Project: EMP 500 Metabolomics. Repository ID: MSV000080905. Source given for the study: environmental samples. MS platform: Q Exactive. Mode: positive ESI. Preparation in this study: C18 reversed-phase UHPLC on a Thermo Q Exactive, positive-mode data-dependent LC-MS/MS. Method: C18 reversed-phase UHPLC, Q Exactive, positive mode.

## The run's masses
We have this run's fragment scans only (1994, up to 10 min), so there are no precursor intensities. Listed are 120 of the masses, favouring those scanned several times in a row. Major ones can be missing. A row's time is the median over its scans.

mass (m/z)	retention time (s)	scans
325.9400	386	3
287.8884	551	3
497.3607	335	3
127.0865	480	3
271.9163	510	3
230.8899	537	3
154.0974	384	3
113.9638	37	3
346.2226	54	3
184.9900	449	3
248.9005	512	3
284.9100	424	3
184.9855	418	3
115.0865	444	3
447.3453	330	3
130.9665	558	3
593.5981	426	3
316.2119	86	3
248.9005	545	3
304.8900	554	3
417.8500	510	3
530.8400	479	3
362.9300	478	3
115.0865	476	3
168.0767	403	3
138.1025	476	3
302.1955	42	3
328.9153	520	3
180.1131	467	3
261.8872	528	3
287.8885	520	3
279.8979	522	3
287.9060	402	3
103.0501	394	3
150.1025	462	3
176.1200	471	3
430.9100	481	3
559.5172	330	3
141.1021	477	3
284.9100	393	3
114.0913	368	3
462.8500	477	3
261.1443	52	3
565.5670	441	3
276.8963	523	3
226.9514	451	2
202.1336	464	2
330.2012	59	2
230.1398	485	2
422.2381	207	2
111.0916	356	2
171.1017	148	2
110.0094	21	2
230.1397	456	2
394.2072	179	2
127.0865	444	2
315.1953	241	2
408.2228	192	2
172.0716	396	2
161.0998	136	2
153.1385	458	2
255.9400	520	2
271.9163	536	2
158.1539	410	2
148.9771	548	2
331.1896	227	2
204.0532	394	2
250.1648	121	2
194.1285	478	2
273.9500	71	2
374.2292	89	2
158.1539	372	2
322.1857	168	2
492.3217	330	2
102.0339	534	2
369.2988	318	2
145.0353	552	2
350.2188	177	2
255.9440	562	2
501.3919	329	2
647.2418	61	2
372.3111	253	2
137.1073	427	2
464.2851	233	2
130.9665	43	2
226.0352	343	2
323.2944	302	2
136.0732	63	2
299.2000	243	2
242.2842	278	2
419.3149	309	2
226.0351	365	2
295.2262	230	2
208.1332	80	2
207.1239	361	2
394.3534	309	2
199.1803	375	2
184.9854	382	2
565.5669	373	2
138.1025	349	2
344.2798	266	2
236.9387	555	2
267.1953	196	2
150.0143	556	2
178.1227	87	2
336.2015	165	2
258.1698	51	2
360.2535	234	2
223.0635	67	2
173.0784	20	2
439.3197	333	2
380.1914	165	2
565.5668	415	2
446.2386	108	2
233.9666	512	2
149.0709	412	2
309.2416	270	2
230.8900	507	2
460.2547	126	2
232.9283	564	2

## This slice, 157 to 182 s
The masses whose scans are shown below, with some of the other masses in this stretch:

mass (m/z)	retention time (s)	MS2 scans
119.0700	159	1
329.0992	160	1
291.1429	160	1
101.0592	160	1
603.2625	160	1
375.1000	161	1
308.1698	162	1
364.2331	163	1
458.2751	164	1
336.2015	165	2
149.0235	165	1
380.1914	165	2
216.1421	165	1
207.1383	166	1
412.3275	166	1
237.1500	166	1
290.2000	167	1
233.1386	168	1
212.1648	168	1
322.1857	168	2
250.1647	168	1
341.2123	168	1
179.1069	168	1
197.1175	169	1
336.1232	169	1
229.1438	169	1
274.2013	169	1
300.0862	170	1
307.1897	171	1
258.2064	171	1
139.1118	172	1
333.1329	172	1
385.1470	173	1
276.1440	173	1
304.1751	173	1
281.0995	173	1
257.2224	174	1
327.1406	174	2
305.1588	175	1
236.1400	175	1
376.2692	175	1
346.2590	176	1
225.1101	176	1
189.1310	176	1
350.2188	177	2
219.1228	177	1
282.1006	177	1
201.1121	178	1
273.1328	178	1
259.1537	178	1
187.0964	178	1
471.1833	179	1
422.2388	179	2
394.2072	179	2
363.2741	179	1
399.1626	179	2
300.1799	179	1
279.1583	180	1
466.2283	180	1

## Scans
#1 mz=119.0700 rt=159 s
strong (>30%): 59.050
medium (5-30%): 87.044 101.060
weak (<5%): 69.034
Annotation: Ion formula C5H11O3+; adduct and structure open.
Fragment ions:
- 101.060 = C5H9O2+ (H2O lost)
- 87.044 = C4H7O2+ (CH4O lost)
- 69.034 = C4H5O+
- 59.050 = C3H7O+ (C2H4O2 lost)

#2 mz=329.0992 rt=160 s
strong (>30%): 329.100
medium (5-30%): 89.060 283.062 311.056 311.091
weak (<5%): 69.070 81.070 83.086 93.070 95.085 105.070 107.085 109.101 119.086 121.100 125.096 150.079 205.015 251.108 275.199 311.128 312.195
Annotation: C13H22KO7+; most likely C13H22O7 as [M+K]+. No structure assigned. Likely class: Carboxylic acids and derivatives. This ion alone may not settle the call.
Fragment ions:
- 329.100 = precursor
- 311.091 = C13H20KO6+ (H2O lost)
- 125.096 = C8H13O+
- 121.100 = C9H13+
- 119.086 = C9H11+
- 109.101 = C8H13+
- 107.085 = C8H11+
- 105.070 = C8H9+
- 95.085 = C7H11+
- 93.070 = C7H9+
- 89.060 = C4H9O2+
- 83.086 = C6H11+
- 81.070 = C6H9+
- 69.070 = C5H9+

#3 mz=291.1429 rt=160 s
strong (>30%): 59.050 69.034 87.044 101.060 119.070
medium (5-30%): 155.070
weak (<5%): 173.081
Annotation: Comes out with scan 2, and together they fit one molecule, C13H22O7, as [M+K]+ there and [M+H]+ here. [M+H]+ of C13H22O7; best candidate, uncertain: COC(=O)CC(C)OC(=O)CC(C)OC(=O)CC(C)O.
Fragment ions:
- 173.081 = C8H13O4+ (C5H10O3 lost)
- 155.070 = C8H11O3+ (C5H12O4 lost)
- 119.070 = C5H11O3+ (C8H12O4 lost)
- 101.060 = C5H9O2+ (C8H14O5 lost)
- 87.044 = C4H7O2+
- 69.034 = C4H5O+
- 59.050 = C3H7O+
Possible structures for C13H22O7 [M+H]+ (probability):
- COC(=O)CC(C)OC(=O)CC(C)OC(=O)CC(C)O (0.54)
- 3-[3-(4-hydroxybutanoyloxy)pentanoyloxy]butanoic acid, CCC(CC(=O)OC(C)CC(=O)O)OC(=O)CCCO (0.04)
- none of these (0.42)

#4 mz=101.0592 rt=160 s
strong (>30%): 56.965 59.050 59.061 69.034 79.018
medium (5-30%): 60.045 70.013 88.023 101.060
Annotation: Ion formula C5H9O2+; adduct and structure open. A better scan would help confirm this. Some main peaks are unassigned, so the spectrum may be mixed.

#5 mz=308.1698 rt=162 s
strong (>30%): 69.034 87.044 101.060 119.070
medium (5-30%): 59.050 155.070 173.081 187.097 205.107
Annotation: Comes out with scan 3, and the two masses fit one molecule, C13H22O7, as [M+H]+ there and [M+NH4]+ here. So this ion is probably C13H26NO7+.
Fragment ions:
- 205.107 = C9H17O5+ (C4H9NO2 lost)
- 187.097 = C9H15O4+ (C4H11NO3 lost)
- 173.081 = C8H13O4+ (C5H13NO3 lost)
- 155.070 = C8H11O3+
- 119.070 = C5H11O3+ (C8H15NO4 lost)
- 101.060 = C5H9O2+
- 87.044 = C4H7O2+
- 69.034 = C4H5O+
- 59.050 = C3H7O+
Possible structures for C13H22O7 [M+NH4]+ (probability):
- COC(=O)CC(C)OC(=O)CC(C)OC(=O)CC(C)O (0.46)
- none of these (0.54)

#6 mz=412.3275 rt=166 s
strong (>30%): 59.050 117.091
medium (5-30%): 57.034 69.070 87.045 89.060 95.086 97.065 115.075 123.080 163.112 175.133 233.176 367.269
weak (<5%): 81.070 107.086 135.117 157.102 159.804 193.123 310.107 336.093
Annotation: C20H46NO7+; most likely C20H42O7 as [M+NH4]+. No structure assigned.
Fragment ions:
- 367.269 = C18H39O7+ (C2H7N lost)
- 193.123 = C12H17O2+
- 175.133 = C9H19O3+
- 163.112 = C11H15O+
- 135.117 = C10H15+
- 123.080 = C8H11O+
- 117.091 = C6H13O2+
- 115.075 = C6H11O2+
- 107.086 = C8H11+
- 97.065 = C6H9O+
- 95.086 = C7H11+
- 89.060 = C4H9O2+
- 87.045 = C4H7O2+
- 81.070 = C6H9+
- 69.070 = C5H9+
- 59.050 = C3H7O+
- 57.034 = C3H5O+
Possible structures for C20H42O7 [M+NH4]+ (probability):
- CCOC(C)COC(C)COC(C)COC(C)COC(C)COC(C)CO (0.24)
- CCOCC(C)OCC(C)OCC(C)OCC(C)OCC(C)OCC(C)O (0.20)
- none of these (0.56)

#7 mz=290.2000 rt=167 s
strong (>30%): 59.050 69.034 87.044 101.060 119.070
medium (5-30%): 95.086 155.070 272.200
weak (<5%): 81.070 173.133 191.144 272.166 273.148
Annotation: Fragments with one fitting formula: 95.086 C7H11+, 87.044 C4H7O2+, 69.034 C4H5O+, 59.050 C3H7O+. No confident formula. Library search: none.

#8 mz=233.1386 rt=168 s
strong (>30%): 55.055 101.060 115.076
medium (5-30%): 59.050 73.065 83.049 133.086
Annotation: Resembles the [M+H]+ spectrum of Ethylene glycol diglycidyl ether (C(COCC1CO1)OCC1CO1, m/z 175.0965); the precursor differs by +C3H6O. So [M+H]+ of C11H20O5. The formula is firmer than the structure.
Fragment ions:
- 133.086 = C6H13O3+ (C5H8O2 lost)
- 115.076 = C6H11O2+ (C5H10O3 lost)
- 101.060 = C5H9O2+ (C6H12O3 lost)
- 83.049 = C5H7O+ (C6H14O4 lost)
- 73.065 = C4H9O+ (C7H12O4 lost)
- 59.050 = C3H7O+ (C8H14O4 lost)
- 55.055 = C4H7+ (C7H14O5 lost)

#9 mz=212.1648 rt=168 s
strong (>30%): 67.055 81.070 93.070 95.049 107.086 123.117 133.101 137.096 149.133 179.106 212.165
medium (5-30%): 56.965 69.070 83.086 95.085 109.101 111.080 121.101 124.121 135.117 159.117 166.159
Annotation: Ion formula C12H22NO2+; adduct and structure open.
Fragment ions:
- 212.165 = precursor
- 166.159 = C11H20N+ (CH2O2 lost)
- 159.117 = C12H15+ (2 H2O + NH3 lost)
- 149.133 = C11H17+ (CH5NO2 lost)
- 137.096 = C9H13O+ (C3H9NO lost)
- 135.117 = C10H15+ (C2H7NO2 lost)
- 133.101 = C10H13+
- 123.117 = C9H15+ (C3H7NO2 lost)
- 121.101 = C9H13+ (C3H9NO2 lost)
- 111.080 = C7H11O+ (C5H11NO lost)
- 109.101 = C8H13+ (C4H9NO2 lost)
- 107.086 = C8H11+ (C4H11NO2 lost)
- 95.085 = C7H11+ (C5H11NO2 lost)
- 95.049 = C6H7O+ (C6H15NO lost)
- 93.070 = C7H9+ (C5H13NO2 lost)
- 83.086 = C6H11+ (C6H11NO2 lost)
- 81.070 = C6H9+ (C6H13NO2 lost)
- 69.070 = C5H9+ (C7H13NO2 lost)
- 67.055 = C5H7+ (C7H15NO2 lost)

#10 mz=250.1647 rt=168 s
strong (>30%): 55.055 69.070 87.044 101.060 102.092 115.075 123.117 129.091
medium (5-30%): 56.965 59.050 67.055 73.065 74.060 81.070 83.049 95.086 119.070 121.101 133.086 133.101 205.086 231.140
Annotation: Comes out with scan 8, and the two masses fit one molecule, C11H20O5, as [M+H]+ there and [M+NH4]+ here. That would make the ion C11H24NO5+.
Fragment ions:
- 133.101 = C10H13+
- 133.086 = C6H13O3+ (C5H11NO2 lost)
- 129.091 = C7H13O2+ (C4H11NO3 lost)
- 123.117 = C9H15+
- 121.101 = C9H13+
- 119.070 = C5H11O3+ (C6H13NO2 lost)
- 115.075 = C6H11O2+ (C5H13NO3 lost)
- 102.092 = C5H12NO+ (C6H12O4 lost)
- 101.060 = C5H9O2+ (C6H15NO3 lost)
- 95.086 = C7H11+
- 87.044 = C4H7O2+ (C7H17NO3 lost)
- 83.049 = C5H7O+
- 81.070 = C6H9+
- 74.060 = C3H8NO+ (C8H16O4 lost)
- 73.065 = C4H9O+ (C7H15NO4 lost)
- 69.070 = C5H9+ (C6H15NO5 lost)
- 67.055 = C5H7+
- 59.050 = C3H7O+ (C8H17NO4 lost)
- 55.055 = C4H7+ (C7H17NO5 lost)

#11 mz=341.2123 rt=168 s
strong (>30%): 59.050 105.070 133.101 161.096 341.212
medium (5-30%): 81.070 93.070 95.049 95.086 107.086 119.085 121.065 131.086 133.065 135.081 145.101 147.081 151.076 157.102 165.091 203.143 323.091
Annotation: Ion formula C22H29O3+; adduct and structure open.
Fragment ions:
- 341.212 = precursor
- 203.143 = C14H19O+ (C8H10O2 lost)
- 165.091 = C10H13O2+ (C12H16O lost)
- 161.096 = C11H13O+ (C11H16O2 lost)
- 157.102 = C12H13+ (C10H16O3 lost)
- 151.076 = C9H11O2+ (C13H18O lost)
- 147.081 = C10H11O+ (C12H18O2 lost)
- 145.101 = C11H13+ (C11H16O3 lost)
- 135.081 = C9H11O+
- 133.101 = C10H13+
- 133.065 = C9H9O+
- 131.086 = C10H11+
- 121.065 = C8H9O+
- 119.085 = C9H11+
- 107.086 = C8H11+
- 105.070 = C8H9+
- 95.086 = C7H11+
- 95.049 = C6H7O+
- 93.070 = C7H9+
- 81.070 = C6H9+
- 59.050 = C3H7O+

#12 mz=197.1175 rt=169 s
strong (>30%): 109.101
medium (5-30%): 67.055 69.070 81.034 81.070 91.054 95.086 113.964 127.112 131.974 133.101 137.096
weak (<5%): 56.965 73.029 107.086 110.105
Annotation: Ion formula C11H17O3+; adduct and structure open.
Fragment ions:
- 137.096 = C9H13O+ (C2H4O2 lost)
- 133.101 = C10H13+ (CH2O2 + H2O lost)
- 127.112 = C8H15O+ (C3H2O2 lost)
- 109.101 = C8H13+ (C3H4O3 lost)
- 107.086 = C8H11+ (C3H6O3 lost)
- 95.086 = C7H11+ (C4H6O3 lost)
- 91.054 = C7H7+ (C4H10O3 lost)
- 81.070 = C6H9+ (C5H8O3 lost)
- 81.034 = C5H5O+ (C6H12O2 lost)
- 73.029 = C3H5O2+ (C8H12O lost)
- 69.070 = C5H9+ (C6H8O3 lost)
- 67.055 = C5H7+ (C6H10O3 lost)

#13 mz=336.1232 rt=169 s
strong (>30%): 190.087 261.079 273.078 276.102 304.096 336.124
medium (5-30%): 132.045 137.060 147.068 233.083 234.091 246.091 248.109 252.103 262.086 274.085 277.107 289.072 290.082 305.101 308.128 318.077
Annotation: Ion formula C20H18NO4+; adduct and structure open.
Fragment ions:
- 336.124 = precursor
- 308.128 = C19H18NO3+ (CO lost)
- 304.096 = C19H14NO3+ (CH4O lost)
- 290.082 = C18H12NO3+ (C2H6O lost)
- 276.102 = C18H14NO2+ (C2H4O2 lost)
- 274.085 = C18H12NO2+ (C2H6O2 lost)
- 273.078 = C18H11NO2+•
- 262.086 = C17H12NO2+ (C3H6O2 lost)
- 261.079 = C17H11NO2+•
- 252.103 = C16H14NO2+ (C4H4O2 lost)
- 248.109 = C17H14NO+ (C3H4O3 lost)
- 246.091 = C17H12NO+ (C3H6O3 lost)
- 234.091 = C16H12NO+ (C4H6O3 lost)
- 190.087 = C11H12NO2+ (C9H6O2 lost)
- 137.060 = C8H9O2+ (C12H9NO2 lost)
- 132.045 = C8H6NO+

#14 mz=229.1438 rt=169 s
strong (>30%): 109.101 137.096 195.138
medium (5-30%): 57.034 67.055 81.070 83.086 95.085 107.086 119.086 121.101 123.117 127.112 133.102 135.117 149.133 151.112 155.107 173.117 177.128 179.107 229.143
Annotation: C12H21O4+; most likely C12H20O4 as [M+H]+. No structure assigned.
Fragment ions:
- 229.143 = precursor
- 179.107 = C11H15O2+
- 173.117 = C9H17O3+ (C3H4O lost)
- 155.107 = C9H15O2+ (C3H6O2 lost)
- 151.112 = C10H15O+ (C2H6O3 lost)
- 149.133 = C11H17+ (CH4O4 lost)
- 137.096 = C9H13O+ (C3H8O3 lost)
- 135.117 = C10H15+ (C2H6O4 lost)
- 133.102 = C10H13+
- 127.112 = C8H15O+ (C4H6O3 lost)
- 123.117 = C9H15+ (C3H6O4 lost)
- 121.101 = C9H13+ (C3H8O4 lost)
- 119.086 = C9H11+
- 109.101 = C8H13+ (C4H8O4 lost)
- 107.086 = C8H11+ (C4H10O4 lost)
- 95.085 = C7H11+ (C5H10O4 lost)
- 83.086 = C6H11+ (C6H10O4 lost)
- 81.070 = C6H9+ (C6H12O4 lost)
- 67.055 = C5H7+ (C7H14O4 lost)
- 57.034 = C3H5O+ (C9H16O3 lost)

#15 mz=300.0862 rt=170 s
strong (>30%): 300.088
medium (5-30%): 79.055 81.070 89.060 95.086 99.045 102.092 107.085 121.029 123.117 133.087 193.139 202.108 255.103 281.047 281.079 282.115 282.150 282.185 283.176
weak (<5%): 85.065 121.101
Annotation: Ion formula probably C16H14NO5+. The call may need more than this one scan.

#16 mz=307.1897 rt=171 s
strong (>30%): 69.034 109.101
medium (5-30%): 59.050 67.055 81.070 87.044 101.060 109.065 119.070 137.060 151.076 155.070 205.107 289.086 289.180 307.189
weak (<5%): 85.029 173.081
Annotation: Ion formula C18H27O4+; adduct and structure open.
Fragment ions:
- 307.189 = precursor
- 289.180 = C18H25O3+ (H2O lost)
- 173.081 = C8H13O4+ (C10H14 lost)
- 155.070 = C8H11O3+ (C10H16O lost)
- 151.076 = C9H11O2+ (C9H16O2 lost)
- 137.060 = C8H9O2+ (C10H18O2 lost)
- 119.070 = C5H11O3+ (C13H16O lost)
- 109.101 = C8H13+ (C10H14O4 lost)
- 109.065 = C7H9O+ (C11H18O3 lost)
- 101.060 = C5H9O2+
- 87.044 = C4H7O2+
- 85.029 = C4H5O2+
- 81.070 = C6H9+
- 69.034 = C4H5O+
- 67.055 = C5H7+
- 59.050 = C3H7O+

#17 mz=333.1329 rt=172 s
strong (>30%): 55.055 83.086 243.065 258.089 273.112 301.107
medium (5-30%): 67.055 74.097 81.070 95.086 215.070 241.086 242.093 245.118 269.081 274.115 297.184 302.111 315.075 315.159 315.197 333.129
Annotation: C18H21O6+; most likely C18H20O6 as [M+H]+. No structure assigned.
Fragment ions:
- 301.107 = C17H17O5+ (CH4O lost)
- 273.112 = C16H17O4+ (C2H4O2 lost)
- 269.081 = C16H13O4+
- 258.089 = C15H14O4+•
- 245.118 = C15H17O3+ (C3H4O3 lost)
- 243.065 = C14H11O4+ (C4H10O2 lost)
- 242.093 = C15H14O3+•
- 241.086 = C15H13O3+ (C3H8O3 lost)
- 215.070 = C13H11O3+ (C5H10O3 lost)
- 95.086 = C7H11+
- 83.086 = C6H11+
- 81.070 = C6H9+
- 67.055 = C5H7+
- 55.055 = C4H7+

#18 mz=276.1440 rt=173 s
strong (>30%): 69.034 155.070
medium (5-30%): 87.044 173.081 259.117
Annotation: Ion formula C12H22NO6+; adduct and structure open.
Fragment ions:
- 259.117 = C12H19O6+ (NH3 lost)
- 173.081 = C8H13O4+ (C4H9NO2 lost)
- 155.070 = C8H11O3+ (C4H11NO3 lost)
- 87.044 = C4H7O2+ (C8H15NO4 lost)
- 69.034 = C4H5O+

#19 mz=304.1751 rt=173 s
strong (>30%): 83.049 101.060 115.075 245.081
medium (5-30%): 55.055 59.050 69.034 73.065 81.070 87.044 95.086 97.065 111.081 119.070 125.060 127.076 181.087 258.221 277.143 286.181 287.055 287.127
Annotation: Ion formula probably C14H26NO6+.
Fragment ions:
- 127.076 = C7H11O2+ (C7H15NO4 lost)
- 125.060 = C7H9O2+ (C7H17NO4 lost)
- 119.070 = C5H11O3+ (C9H15NO3 lost)
- 115.075 = C6H11O2+ (C8H15NO4 lost)
- 111.081 = C7H11O+ (C7H15NO5 lost)
- 101.060 = C5H9O2+
- 97.065 = C6H9O+
- 95.086 = C7H11+
- 87.044 = C4H7O2+
- 83.049 = C5H7O+
- 81.070 = C6H9+
- 73.065 = C4H9O+
- 69.034 = C4H5O+
- 59.050 = C3H7O+
- 55.055 = C4H7+

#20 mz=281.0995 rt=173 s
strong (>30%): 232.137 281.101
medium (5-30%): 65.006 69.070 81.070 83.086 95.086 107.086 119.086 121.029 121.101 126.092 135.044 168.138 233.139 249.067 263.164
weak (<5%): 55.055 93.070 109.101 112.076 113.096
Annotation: Ion formula C12H18NaO6+; adduct and structure open. This ion alone may not settle the call.

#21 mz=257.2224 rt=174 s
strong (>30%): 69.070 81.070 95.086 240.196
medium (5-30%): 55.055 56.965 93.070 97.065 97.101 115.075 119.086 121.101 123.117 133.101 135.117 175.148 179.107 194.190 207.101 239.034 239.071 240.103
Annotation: Ion formula C14H29N2O2+; adduct and structure open.
Fragment ions:
- 240.196 = C14H26NO2+ (NH3 lost)
- 194.190 = C13H24N+ (CH5NO2 lost)
- 175.148 = C13H19+
- 135.117 = C10H15+
- 133.101 = C10H13+
- 123.117 = C9H15+ (C5H14N2O2 lost)
- 121.101 = C9H13+
- 119.086 = C9H11+
- 115.075 = C6H11O2+ (C8H18N2 lost)
- 97.101 = C7H13+ (C7H16N2O2 lost)
- 97.065 = C6H9O+ (C8H20N2O lost)
- 95.086 = C7H11+ (C7H18N2O2 lost)
- 93.070 = C7H9+
- 81.070 = C6H9+ (C8H20N2O2 lost)
- 69.070 = C5H9+ (C9H20N2O2 lost)
- 55.055 = C4H7+
Possible structures (probability):
- tetradecanediamide, NC(=O)CCCCCCCCCCCCC(N)=O as [M+H]+ (0.47)
- 13-cyanotridecanoic acid, N#CCCCCCCCCCCCCC(=O)O as [M+NH4]+ (0.11)
- none of these (0.42)

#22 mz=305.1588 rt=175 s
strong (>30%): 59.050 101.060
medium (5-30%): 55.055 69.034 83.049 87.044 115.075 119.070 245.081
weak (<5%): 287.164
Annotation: C14H25O7+; most likely C14H24O7 as [M+H]+. No structure assigned.
Fragment ions:
- 119.070 = C5H11O3+ (C9H14O4 lost)
- 115.075 = C6H11O2+ (C8H14O5 lost)
- 101.060 = C5H9O2+
- 87.044 = C4H7O2+
- 83.049 = C5H7O+
- 69.034 = C4H5O+
- 59.050 = C3H7O+
- 55.055 = C4H7+

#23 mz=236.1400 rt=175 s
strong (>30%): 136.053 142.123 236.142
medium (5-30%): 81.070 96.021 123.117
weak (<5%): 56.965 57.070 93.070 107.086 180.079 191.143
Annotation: Ion formula probably C11H23ClNO2+. A better scan would help confirm this.
Fragment ions:
- 236.142 = precursor
- 180.079 = C7H15ClNO2+ (C4H8 lost)
- 142.123 = C8H16NO+ (C3H7ClO lost)
- 136.053 = C5H11ClNO+ (C6H12O lost)
- 123.117 = C9H15+
- 107.086 = C8H11+
- 96.021 = C2H7ClNO+ (C9H16O lost)
- 93.070 = C7H9+
- 81.070 = C6H9+
- 57.070 = C4H9+ (C7H14ClNO2 lost)
Possible structures for C11H22ClNO2 [M+H]+ (probability):
- CC1(C)CC(O)CC(C)(C)N1OCCCl (in silico) (0.10)
- none of these (0.90)

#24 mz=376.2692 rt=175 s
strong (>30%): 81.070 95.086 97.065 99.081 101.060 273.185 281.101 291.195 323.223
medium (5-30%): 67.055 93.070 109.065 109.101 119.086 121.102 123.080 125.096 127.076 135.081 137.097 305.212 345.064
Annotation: C19H38NO6+; most likely C19H34O6 as [M+NH4]+. No structure assigned.
Fragment ions:
- 323.223 = C19H31O4+ (2 H2O + NH3 lost)
- 305.212 = C19H29O3+
- 291.195 = C18H27O3+
- 273.185 = C18H25O2+
- 137.097 = C9H13O+
- 135.081 = C9H11O+
- 127.076 = C7H11O2+
- 125.096 = C8H13O+
- 123.080 = C8H11O+
- 121.102 = C9H13+
- 119.086 = C9H11+
- 109.101 = C8H13+
- 109.065 = C7H9O+
- 101.060 = C5H9O2+
- 99.081 = C6H11O+
- 97.065 = C6H9O+
- 95.086 = C7H11+
- 93.070 = C7H9+
- 81.070 = C6H9+
- 67.055 = C5H7+

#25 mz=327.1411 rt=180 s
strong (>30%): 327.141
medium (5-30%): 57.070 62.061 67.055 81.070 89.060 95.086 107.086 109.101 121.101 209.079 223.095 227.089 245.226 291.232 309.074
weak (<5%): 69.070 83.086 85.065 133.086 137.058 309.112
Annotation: Comes out with scan 22, and together they fit one molecule, C14H24O7, as [M+H]+ there and [M+Na]+ here. The ion is then C14H24NaO7+.
Fragment ions:
- 327.141 = precursor
- 227.089 = C9H16NaO5+ (C5H8O2 lost)
- 223.095 = C10H16NaO4+ (C4H8O3 lost)
- 209.079 = C9H14NaO4+ (C5H10O3 lost)
- 137.058 = C6H10NaO2+ (C8H14O5 lost)
- 133.086 = C6H13O3+ (C8H11NaO4 lost)
- 121.101 = C9H13+
- 109.101 = C8H13+
- 107.086 = C8H11+
- 95.086 = C7H11+
- 89.060 = C4H9O2+
- 85.065 = C5H9O+
- 83.086 = C6H11+
- 81.070 = C6H9+
- 69.070 = C5H9+
- 67.055 = C5H7+
- 57.070 = C4H9+

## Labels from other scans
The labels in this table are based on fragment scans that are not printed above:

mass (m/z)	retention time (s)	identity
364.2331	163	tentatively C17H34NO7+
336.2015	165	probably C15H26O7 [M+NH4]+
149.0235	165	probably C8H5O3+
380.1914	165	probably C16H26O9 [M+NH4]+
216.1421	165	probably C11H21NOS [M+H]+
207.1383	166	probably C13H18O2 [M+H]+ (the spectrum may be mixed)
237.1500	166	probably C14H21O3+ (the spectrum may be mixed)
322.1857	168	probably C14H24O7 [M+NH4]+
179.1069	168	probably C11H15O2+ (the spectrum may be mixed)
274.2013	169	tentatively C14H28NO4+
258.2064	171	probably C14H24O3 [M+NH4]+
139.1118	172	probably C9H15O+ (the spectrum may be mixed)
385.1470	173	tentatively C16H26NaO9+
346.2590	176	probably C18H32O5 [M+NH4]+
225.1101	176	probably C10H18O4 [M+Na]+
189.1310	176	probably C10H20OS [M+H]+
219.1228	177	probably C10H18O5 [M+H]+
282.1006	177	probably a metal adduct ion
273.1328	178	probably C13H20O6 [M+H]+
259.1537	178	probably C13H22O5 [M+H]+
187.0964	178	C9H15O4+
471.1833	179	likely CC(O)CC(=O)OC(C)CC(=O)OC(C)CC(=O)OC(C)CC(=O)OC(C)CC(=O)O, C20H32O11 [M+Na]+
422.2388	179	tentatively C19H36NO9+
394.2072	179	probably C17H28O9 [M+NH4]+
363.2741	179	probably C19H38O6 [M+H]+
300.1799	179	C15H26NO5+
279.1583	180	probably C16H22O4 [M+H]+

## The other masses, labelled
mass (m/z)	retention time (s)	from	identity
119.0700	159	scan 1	C5H11O3+
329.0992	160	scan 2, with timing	probably [M+K]+ of the molecule that gives 291.1429 (tentatively COC(=O)CC(C)OC(=O)CC(C)OC(=O)CC(C)O)
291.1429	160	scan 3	tentatively COC(=O)CC(C)OC(=O)CC(C)OC(=O)CC(C)O, C13H22O7 [M+H]+
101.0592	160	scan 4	probably C5H9O2+ (the spectrum may be mixed)
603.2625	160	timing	probably [2M+Na]+ of the molecule that gives 291.1429 (tentatively COC(=O)CC(C)OC(=O)CC(C)OC(=O)CC(C)O)
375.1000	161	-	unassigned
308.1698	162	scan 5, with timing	probably [M+NH4]+ of the molecule that gives 291.1429 (tentatively COC(=O)CC(C)OC(=O)CC(C)OC(=O)CC(C)O)
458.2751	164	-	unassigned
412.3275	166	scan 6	probably C20H42O7 [M+NH4]+
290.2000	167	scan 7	unassigned
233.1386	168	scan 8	probably C11H20O5 [M+H]+
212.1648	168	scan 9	C12H22NO2+
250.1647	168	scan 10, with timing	probably [M+NH4]+ of the molecule that gives 233.1386 (C11H20O5)
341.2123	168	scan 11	C22H29O3+
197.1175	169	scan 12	C11H17O3+
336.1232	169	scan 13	C20H18NO4+
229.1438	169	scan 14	probably C12H20O4 [M+H]+
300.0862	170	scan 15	tentatively C16H14NO5+
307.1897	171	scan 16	C18H27O4+
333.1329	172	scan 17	probably C18H20O6 [M+H]+
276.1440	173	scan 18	C12H22NO6+
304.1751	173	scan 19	tentatively C14H26NO6+
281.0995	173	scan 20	probably C12H18NaO6+
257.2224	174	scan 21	C14H29N2O2+
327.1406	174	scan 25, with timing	probably [M+Na]+ of the molecule that gives 305.1588 (C14H24O7)
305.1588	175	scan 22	probably C14H24O7 [M+H]+
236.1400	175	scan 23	tentatively C11H23ClNO2+
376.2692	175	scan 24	probably C19H34O6 [M+NH4]+
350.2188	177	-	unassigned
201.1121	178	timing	probably [M+H-H2O]+ of the molecule that gives 219.1228 (C10H18O5)
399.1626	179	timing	probably [M+Na]+ of the molecule that gives 394.2072 (C17H28O9)
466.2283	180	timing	probably [M+NH4]+ of the molecule that gives 471.1833 (C20H32O11)

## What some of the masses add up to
- At 160 s, 4 masses probably come from one molecule, tentatively COC(=O)CC(C)OC(=O)CC(C)OC(=O)CC(C)O (C13H22O7): 291.1429 [M+H]+, 308.1698 [M+NH4]+, 329.0992 [M+K]+ and 603.2625 [2M+Na]+.
- At 168 s, 2 masses probably come from one molecule, C11H20O5: 233.1386 [M+H]+ and 250.1647 [M+NH4]+.
- At 175 s, 2 masses probably come from one molecule, C14H24O7: 305.1588 [M+H]+ and 327.1406 [M+Na]+.
- At 177 s, 2 masses probably come from one molecule, C10H18O5: 219.1228 [M+H]+ and 201.1121 [M+H-H2O]+.
- At 179 s, 2 masses probably come from one molecule, likely CC(O)CC(=O)OC(C)CC(=O)OC(C)CC(=O)OC(C)CC(=O)OC(C)CC(=O)O (C20H32O11): 471.1833 [M+Na]+ and 466.2283 [M+NH4]+.
- At 179 s, 2 masses probably come from one molecule, C17H28O9: 394.2072 [M+NH4]+ and 399.1626 [M+Na]+.